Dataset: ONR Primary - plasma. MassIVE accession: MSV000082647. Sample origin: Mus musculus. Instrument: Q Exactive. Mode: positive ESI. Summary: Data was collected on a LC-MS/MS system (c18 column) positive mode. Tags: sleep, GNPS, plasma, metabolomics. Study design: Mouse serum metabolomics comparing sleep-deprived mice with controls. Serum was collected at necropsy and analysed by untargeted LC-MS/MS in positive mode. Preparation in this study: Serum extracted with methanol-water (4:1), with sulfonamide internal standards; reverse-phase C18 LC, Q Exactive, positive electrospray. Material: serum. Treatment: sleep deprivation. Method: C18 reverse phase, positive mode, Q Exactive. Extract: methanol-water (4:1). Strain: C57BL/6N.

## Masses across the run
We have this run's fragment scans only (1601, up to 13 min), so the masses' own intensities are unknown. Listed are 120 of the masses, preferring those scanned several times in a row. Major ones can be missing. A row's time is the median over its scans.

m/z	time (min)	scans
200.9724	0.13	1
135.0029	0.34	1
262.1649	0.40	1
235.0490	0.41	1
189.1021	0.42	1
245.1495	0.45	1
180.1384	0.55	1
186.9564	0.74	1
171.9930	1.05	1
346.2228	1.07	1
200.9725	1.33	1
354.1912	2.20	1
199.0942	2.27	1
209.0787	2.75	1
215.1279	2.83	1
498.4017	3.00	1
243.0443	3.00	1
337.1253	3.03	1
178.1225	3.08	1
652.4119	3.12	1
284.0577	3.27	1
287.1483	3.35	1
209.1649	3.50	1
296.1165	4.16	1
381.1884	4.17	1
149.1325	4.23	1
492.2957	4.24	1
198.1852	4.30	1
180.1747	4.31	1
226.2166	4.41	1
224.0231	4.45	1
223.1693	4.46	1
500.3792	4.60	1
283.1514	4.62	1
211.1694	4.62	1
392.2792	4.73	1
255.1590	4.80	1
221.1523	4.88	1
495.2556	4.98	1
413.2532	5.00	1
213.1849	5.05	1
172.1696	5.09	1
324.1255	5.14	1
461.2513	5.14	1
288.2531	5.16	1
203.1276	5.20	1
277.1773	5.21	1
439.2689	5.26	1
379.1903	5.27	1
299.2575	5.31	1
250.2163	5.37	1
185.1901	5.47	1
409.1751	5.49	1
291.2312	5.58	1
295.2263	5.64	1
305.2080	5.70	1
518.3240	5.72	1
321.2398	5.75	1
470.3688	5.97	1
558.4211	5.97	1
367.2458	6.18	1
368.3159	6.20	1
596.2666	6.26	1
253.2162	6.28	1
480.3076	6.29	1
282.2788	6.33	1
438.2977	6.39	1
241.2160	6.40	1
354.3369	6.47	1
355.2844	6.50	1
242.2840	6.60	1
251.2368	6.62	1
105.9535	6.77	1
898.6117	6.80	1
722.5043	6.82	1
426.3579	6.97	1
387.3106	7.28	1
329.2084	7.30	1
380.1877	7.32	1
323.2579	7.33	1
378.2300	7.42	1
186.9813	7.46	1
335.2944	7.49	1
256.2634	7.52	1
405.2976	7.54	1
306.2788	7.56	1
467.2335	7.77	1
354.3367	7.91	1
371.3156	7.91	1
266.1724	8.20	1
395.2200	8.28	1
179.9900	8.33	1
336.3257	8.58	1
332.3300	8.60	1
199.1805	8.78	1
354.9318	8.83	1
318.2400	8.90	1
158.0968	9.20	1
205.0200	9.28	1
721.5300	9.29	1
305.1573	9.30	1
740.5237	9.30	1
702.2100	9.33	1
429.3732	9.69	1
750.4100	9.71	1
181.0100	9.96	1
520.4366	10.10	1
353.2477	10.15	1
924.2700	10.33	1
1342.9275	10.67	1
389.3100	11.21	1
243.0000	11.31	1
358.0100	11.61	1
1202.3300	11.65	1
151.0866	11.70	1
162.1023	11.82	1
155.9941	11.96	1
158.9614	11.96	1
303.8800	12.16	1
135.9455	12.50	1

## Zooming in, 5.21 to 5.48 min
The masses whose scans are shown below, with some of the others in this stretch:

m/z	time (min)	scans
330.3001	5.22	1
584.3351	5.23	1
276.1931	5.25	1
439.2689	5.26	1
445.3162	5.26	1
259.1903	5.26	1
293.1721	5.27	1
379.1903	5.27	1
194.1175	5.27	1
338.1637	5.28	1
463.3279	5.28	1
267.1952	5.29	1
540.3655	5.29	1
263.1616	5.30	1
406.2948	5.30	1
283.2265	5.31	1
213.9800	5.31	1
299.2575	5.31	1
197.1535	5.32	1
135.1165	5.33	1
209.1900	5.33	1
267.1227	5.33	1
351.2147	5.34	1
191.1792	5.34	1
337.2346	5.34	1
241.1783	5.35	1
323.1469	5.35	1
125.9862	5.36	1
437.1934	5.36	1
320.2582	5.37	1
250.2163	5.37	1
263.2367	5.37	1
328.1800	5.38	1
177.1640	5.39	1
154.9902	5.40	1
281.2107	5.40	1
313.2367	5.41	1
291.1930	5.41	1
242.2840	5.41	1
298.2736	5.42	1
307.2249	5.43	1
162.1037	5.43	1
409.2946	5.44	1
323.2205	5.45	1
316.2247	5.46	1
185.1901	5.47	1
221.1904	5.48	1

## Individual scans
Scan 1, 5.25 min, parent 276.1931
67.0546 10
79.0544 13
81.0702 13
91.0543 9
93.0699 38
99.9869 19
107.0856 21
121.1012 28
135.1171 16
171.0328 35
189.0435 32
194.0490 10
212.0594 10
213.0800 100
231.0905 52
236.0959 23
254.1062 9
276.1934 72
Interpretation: Ion formula C15H27NNaO2+; adduct and structure open. This ion alone may not settle the call. Some main peaks are unassigned, so the spectrum may be mixed.

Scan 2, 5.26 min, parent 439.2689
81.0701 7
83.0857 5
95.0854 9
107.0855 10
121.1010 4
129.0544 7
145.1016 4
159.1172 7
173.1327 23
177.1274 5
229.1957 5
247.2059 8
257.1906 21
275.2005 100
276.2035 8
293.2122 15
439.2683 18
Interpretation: Ion formula probably C24H39O7+.
Fragment ions: 81.0701 = C6H9+ | 83.0857 = C6H11+ | 95.0854 = C7H11+ | 107.0855 = C8H11+ | 121.1010 = C9H13+ | 129.0544 = C6H9O3+ | 145.1016 = C11H13+ | 159.1172 = C12H15+ | 173.1327 = C13H17+ | 177.1274 = C12H17O+ | 229.1957 = C17H25+ | 247.2059 = C17H27O+ | 257.1906 = C18H25O+ | 275.2005 = C18H27O2+ | 293.2122 = C18H29O3+ | 439.2683 = precursor

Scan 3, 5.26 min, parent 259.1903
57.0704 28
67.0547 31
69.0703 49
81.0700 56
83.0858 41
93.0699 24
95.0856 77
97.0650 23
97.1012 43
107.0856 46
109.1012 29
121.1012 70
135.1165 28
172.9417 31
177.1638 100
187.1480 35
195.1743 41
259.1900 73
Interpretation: [M+H]+ of C14H26O4; probably Tetradecanedioic acid, O=C(O)CCCCCCCCCCCCC(=O)O or a near isomer. Likely class: Fatty Acyls.
Fragment ions: 57.0704 = C4H9+ | 67.0547 = C5H7+ | 69.0703 = C5H9+ | 81.0700 = C6H9+ | 83.0858 = C6H11+ | 93.0699 = C7H9+ | 95.0856 = C7H11+ | 97.0650 = C6H9O+ | 97.1012 = C7H13+ | 107.0856 = C8H11+ | 109.1012 = C8H13+ | 121.1012 = C9H13+ | 135.1165 = C10H15+ | 177.1638 = C13H21+ | 187.1480 = C14H19+ | 195.1743 = C13H23O+ | 259.1900 = precursor

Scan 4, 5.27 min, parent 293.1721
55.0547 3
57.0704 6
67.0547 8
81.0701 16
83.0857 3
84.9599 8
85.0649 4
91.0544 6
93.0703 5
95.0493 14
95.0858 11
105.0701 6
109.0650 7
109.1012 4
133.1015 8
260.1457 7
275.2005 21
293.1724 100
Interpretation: Ion C15H26NaO4+, likely [M+Na]+ of C15H26O4; structure open.
Fragment ions: 55.0547 = C4H7+ | 57.0704 = C4H9+ | 67.0547 = C5H7+ | 81.0701 = C6H9+ | 83.0857 = C6H11+ | 85.0649 = C5H9O+ | 91.0544 = C7H7+ | 93.0703 = C7H9+ | 95.0493 = C6H7O+ | 95.0858 = C7H11+ | 105.0701 = C8H9+ | 109.0650 = C7H9O+ | 109.1012 = C8H13+ | 133.1015 = C10H13+ | 293.1724 = precursor

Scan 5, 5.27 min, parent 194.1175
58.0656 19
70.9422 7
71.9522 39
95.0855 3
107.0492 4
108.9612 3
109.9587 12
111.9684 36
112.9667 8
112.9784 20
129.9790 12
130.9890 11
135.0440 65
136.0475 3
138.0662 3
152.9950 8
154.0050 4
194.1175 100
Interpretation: Ion C11H16NO2+, likely [M]+ of C11H16NO2; structure open.

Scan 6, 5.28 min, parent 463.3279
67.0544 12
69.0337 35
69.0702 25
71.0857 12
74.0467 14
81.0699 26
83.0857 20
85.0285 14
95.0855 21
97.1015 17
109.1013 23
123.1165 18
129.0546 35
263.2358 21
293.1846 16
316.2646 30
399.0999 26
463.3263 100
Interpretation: Ion formula probably C24H47O8+. This scan alone may not settle the call.
Fragment ions: 67.0544 = C5H7+ | 69.0337 = C4H5O+ | 69.0702 = C5H9+ | 71.0857 = C5H11+ | 81.0699 = C6H9+ | 83.0857 = C6H11+ | 85.0285 = C4H5O2+ | 95.0855 = C7H11+ | 97.1015 = C7H13+ | 109.1013 = C8H13+ | 123.1165 = C9H15+ | 129.0546 = C6H9O3+ | 463.3263 = precursor
Structure candidates for C24H46O8 [M+H]+, most likely first: CCCCCCCCC1OC1CCCCCCCC(=O)OCC(O)C(O)C(O)C(O)CO: 6% | CCCCCCCCC(O)C(O)CCCCCCCC(=O)OCC(O)C1OCC(O)C1O (in silico): 5% | not listed: 89%

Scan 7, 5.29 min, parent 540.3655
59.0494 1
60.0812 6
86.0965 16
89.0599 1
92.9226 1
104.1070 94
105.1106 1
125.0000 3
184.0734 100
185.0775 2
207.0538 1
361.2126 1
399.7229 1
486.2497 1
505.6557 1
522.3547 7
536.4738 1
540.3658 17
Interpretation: Ion C26H55NO8P+, likely [M+H]+ of C26H54NO8P; structure open. Likely class: Glycerophospholipids.
Fragment ions: 60.0812 = C3H10N+ | 86.0965 = C5H12N+ | 104.1070 = C5H14NO+ | 184.0734 = C5H15NO4P+ | 522.3547 = C26H53NO7P+ | 540.3658 = precursor

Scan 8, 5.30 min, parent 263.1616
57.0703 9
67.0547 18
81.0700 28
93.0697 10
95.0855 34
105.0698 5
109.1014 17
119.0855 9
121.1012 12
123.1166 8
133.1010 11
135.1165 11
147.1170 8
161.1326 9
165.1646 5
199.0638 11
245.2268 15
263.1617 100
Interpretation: Ion formula probably C14H24NaO3+.
Fragment ions: 57.0703 = C4H9+ | 67.0547 = C5H7+ | 81.0700 = C6H9+ | 93.0697 = C7H9+ | 95.0855 = C7H11+ | 105.0698 = C8H9+ | 109.1014 = C8H13+ | 119.0855 = C9H11+ | 121.1012 = C9H13+ | 123.1166 = C9H15+ | 133.1010 = C10H13+ | 135.1165 = C10H15+ | 147.1170 = C11H15+ | 161.1326 = C12H17+ | 165.1646 = C12H21+ | 263.1617 = precursor

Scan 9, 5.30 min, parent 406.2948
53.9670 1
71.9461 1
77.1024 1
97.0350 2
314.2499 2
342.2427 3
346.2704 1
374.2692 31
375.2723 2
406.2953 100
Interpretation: Ion formula probably C24H40NO4+. This scan alone may not settle the call.
Fragment ions: 342.2427 = C22H32NO2+ | 374.2692 = C23H36NO3+ | 406.2953 = precursor
Structure candidates for C24H39NO4 [M+H]+, most likely first: COC1(C)CCCC2(C)CC3OC(=O)C(CNCCC4=CCCCC4)C3CC21O: 9% | 4-[(16-methoxy-16-oxohexadecyl)amino]benzoic acid, COC(=O)CCCCCCCCCCCCCCCNc1ccc(C(=O)O)cc1: 4% | not listed: 87%

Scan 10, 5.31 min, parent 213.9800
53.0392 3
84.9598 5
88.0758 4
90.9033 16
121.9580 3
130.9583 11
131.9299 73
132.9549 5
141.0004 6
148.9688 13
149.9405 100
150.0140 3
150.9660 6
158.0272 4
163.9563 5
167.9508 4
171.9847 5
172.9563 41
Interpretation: Likely inorganic or metal-containing ion.

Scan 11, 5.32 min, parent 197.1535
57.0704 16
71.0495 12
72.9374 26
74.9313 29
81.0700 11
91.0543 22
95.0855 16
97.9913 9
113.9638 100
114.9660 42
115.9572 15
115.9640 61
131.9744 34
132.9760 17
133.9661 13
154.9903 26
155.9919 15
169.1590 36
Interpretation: Ion formula probably C12H21O2+. Some main peaks are unassigned, so the spectrum may be mixed.

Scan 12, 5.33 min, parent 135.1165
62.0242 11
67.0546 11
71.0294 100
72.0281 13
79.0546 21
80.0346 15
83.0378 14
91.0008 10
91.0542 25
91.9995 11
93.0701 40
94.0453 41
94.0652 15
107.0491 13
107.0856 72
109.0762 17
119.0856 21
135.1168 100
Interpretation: Ion formula C10H15+; adduct and structure open.

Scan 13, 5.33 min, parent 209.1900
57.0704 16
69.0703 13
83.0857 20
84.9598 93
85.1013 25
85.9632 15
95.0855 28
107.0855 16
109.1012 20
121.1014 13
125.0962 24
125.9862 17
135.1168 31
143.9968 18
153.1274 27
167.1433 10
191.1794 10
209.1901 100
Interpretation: Ion formula C14H25O+; adduct and structure open.
Fragment ions: 57.0704 = C4H9+ | 69.0703 = C5H9+ | 83.0857 = C6H11+ | 85.1013 = C6H13+ | 95.0855 = C7H11+ | 107.0855 = C8H11+ | 109.1012 = C8H13+ | 121.1014 = C9H13+ | 125.0962 = C8H13O+ | 135.1168 = C10H15+ | 153.1274 = C10H17O+ | 167.1433 = C11H19O+ | 191.1794 = C14H23+ | 209.1901 = precursor

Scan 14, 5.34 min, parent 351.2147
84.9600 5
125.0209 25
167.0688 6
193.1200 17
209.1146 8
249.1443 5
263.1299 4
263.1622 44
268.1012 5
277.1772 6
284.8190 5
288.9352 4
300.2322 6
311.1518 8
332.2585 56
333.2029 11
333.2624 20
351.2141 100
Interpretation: Ion formula probably C18H32NaO5+. This scan alone may not settle the call.
Fragment ions: 125.0209 = C4H6NaO3+ | 167.0688 = C7H12NaO3+ | 193.1200 = C10H18NaO2+ | 209.1146 = C10H18NaO3+ | 263.1622 = C14H24NaO3+ | 277.1772 = C15H26NaO3+ | 333.2029 = C18H30NaO4+ | 351.2141 = precursor

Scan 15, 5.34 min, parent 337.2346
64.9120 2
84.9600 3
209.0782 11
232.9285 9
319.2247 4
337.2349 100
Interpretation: Ion formula probably C18H34NaO4+.
Fragment ions: 209.0782 = C9H14NaO4+ | 319.2247 = C18H32NaO3+ | 337.2349 = precursor

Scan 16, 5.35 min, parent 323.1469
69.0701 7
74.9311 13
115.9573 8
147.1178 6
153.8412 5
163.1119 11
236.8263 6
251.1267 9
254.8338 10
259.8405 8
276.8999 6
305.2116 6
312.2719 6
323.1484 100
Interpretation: Ion formula probably C15H24NaO6+. This scan alone may not settle the call.

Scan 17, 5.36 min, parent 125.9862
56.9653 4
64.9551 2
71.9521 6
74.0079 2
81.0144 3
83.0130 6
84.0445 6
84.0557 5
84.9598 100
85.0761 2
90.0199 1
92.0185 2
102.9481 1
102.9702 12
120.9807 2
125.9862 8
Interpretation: Likely calcium adduct ion: CaC3H4NO2+.

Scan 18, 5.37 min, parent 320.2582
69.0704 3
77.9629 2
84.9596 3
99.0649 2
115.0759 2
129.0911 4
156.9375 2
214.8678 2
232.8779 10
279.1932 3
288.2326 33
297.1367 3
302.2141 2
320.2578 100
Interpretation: Ion formula C20H34NO2+; adduct and structure open. This scan alone may not settle the call.
Fragment ions: 69.0704 = C5H9+ | 115.0759 = C6H11O2+ | 129.0911 = C7H13O2+ | 288.2326 = C19H30NO+ | 320.2578 = precursor

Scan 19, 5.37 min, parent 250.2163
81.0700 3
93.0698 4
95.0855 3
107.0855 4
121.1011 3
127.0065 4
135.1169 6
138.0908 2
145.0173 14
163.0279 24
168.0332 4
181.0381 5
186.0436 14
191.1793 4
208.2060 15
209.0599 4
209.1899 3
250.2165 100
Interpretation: Ion formula C16H28NO+; adduct and structure open. This ion alone may not settle the call.

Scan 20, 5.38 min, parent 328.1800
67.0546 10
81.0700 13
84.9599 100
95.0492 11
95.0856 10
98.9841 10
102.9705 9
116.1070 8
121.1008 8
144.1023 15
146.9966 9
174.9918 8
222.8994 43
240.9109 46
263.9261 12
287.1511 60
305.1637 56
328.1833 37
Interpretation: Low-mass fragments fit 144.1023 C7H14NO2+, 121.1008 C9H13+, 116.1070 C6H14NO+, 95.0856 C7H11+, 95.0492 C6H7O+, 81.0700 C6H9+, 67.0546 C5H7+. No confident formula. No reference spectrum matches.

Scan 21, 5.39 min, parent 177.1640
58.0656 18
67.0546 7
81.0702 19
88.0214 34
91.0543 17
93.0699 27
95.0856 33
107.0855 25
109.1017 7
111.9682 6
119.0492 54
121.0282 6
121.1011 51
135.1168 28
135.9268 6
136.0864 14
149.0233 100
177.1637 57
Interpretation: Ion formula probably C13H21+.

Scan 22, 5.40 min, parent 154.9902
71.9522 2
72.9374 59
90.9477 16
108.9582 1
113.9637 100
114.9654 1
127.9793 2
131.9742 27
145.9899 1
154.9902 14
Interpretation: Likely inorganic or metal-containing ion.

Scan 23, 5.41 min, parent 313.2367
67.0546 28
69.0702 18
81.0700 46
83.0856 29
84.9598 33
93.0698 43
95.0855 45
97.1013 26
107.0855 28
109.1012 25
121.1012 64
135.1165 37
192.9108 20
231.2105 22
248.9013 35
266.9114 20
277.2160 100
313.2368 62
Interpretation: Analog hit: FA 18:2;O3 | [M+H-H2O]+ | delta +2.0157 | +H2. Ion formula C18H33O4+. The formula is firmer than the structure.
Fragment ions: 67.0546 = C5H7+ | 69.0702 = C5H9+ | 81.0700 = C6H9+ | 83.0856 = C6H11+ | 93.0698 = C7H9+ | 95.0855 = C7H11+ | 97.1013 = C7H13+ | 107.0855 = C8H11+ | 109.1012 = C8H13+ | 121.1012 = C9H13+ | 135.1165 = C10H15+ | 231.2105 = C17H27+ | 277.2160 = C18H29O2+ | 313.2368 = precursor

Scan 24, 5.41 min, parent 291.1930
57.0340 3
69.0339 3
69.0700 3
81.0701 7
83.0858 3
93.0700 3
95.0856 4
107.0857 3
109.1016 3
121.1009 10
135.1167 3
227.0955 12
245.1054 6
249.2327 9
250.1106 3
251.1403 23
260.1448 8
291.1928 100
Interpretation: Ion formula probably C16H28NaO3+.

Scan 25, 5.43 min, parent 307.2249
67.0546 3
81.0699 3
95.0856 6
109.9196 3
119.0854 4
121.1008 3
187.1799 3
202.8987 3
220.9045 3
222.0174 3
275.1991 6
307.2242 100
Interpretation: Ion formula probably C17H32NaO3+. This scan alone may not settle the call.
Fragment ions: 67.0546 = C5H7+ | 81.0699 = C6H9+ | 95.0856 = C7H11+ | 119.0854 = C9H11+ | 121.1008 = C9H13+ | 275.1991 = C16H28NaO2+ | 307.2242 = precursor

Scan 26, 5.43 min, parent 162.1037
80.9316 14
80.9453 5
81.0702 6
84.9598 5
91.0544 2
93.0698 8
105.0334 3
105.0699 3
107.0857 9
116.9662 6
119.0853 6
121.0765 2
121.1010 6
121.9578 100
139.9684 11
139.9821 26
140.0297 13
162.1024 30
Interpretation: Low-mass fragments fit 121.1010 C9H13+, 119.0853 C9H11+, 107.0857 C8H11+, 93.0698 C7H9+, 81.0702 C6H9+. No confident formula. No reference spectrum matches.

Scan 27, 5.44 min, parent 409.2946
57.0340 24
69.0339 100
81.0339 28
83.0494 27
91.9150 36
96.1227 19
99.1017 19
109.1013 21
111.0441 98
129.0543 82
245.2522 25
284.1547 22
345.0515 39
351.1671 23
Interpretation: Ion formula C24H41O5+; adduct and structure open.
Fragment ions: 57.0340 = C3H5O+ | 69.0339 = C4H5O+ | 81.0339 = C5H5O+ | 83.0494 = C5H7O+ | 109.1013 = C8H13+ | 111.0441 = C6H7O2+ | 129.0543 = C6H9O3+

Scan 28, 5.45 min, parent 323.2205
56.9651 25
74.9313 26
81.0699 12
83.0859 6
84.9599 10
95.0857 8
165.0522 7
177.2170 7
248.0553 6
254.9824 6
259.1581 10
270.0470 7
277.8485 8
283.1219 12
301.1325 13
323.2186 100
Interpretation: Low-mass fragments fit 95.0857 C7H11+, 83.0859 C6H11+, 81.0699 C6H9+. No confident formula. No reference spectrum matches.

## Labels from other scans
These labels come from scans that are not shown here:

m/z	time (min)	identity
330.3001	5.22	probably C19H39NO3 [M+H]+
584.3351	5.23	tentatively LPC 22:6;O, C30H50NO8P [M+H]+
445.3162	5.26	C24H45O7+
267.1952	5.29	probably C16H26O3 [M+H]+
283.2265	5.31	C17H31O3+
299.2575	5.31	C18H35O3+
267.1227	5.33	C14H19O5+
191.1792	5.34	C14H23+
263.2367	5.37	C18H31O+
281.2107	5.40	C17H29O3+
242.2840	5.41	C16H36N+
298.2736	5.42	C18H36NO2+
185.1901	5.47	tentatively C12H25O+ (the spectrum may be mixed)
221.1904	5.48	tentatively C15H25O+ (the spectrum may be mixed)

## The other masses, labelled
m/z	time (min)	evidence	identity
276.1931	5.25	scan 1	probably C15H27NNaO2+ (the spectrum may be mixed)
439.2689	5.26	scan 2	tentatively C24H39O7+
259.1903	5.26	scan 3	likely Tetradecanedioic acid or an isomer, C14H26O4 [M+H]+
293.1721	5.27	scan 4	probably C15H26O4 [M+Na]+
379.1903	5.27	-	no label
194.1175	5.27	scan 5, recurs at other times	probably C11H16NO2 [M]+ (perhaps background, or a peak's tail)
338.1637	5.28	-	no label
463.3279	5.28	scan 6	tentatively C24H47O8+
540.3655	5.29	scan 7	probably C26H54NO8P [M+H]+
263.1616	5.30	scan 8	tentatively C14H24NaO3+
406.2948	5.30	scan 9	tentatively C24H40NO4+
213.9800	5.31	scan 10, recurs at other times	probably an inorganic or metal-containing ion (perhaps background, or a peak's tail)
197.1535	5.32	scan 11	tentatively C12H21O2+ (the spectrum may be mixed)
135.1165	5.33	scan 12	probably C10H15+
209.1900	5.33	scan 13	C14H25O+
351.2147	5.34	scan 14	tentatively C18H32NaO5+
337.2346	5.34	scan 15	tentatively C18H34NaO4+
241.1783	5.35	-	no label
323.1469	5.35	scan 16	tentatively C15H24NaO6+
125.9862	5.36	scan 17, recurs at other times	probably a calcium adduct ion (perhaps background, or a peak's tail)
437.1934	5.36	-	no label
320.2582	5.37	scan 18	probably C20H34NO2+
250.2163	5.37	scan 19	probably C16H28NO+
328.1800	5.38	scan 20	no label
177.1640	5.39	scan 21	tentatively C13H21+
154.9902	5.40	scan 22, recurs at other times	probably an inorganic or metal-containing ion (perhaps background, or a peak's tail)
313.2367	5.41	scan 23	C18H33O4+
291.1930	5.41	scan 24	tentatively C16H28NaO3+
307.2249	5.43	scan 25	tentatively C17H32NaO3+
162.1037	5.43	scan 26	no label
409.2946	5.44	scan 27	C24H41O5+
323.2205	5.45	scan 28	no label
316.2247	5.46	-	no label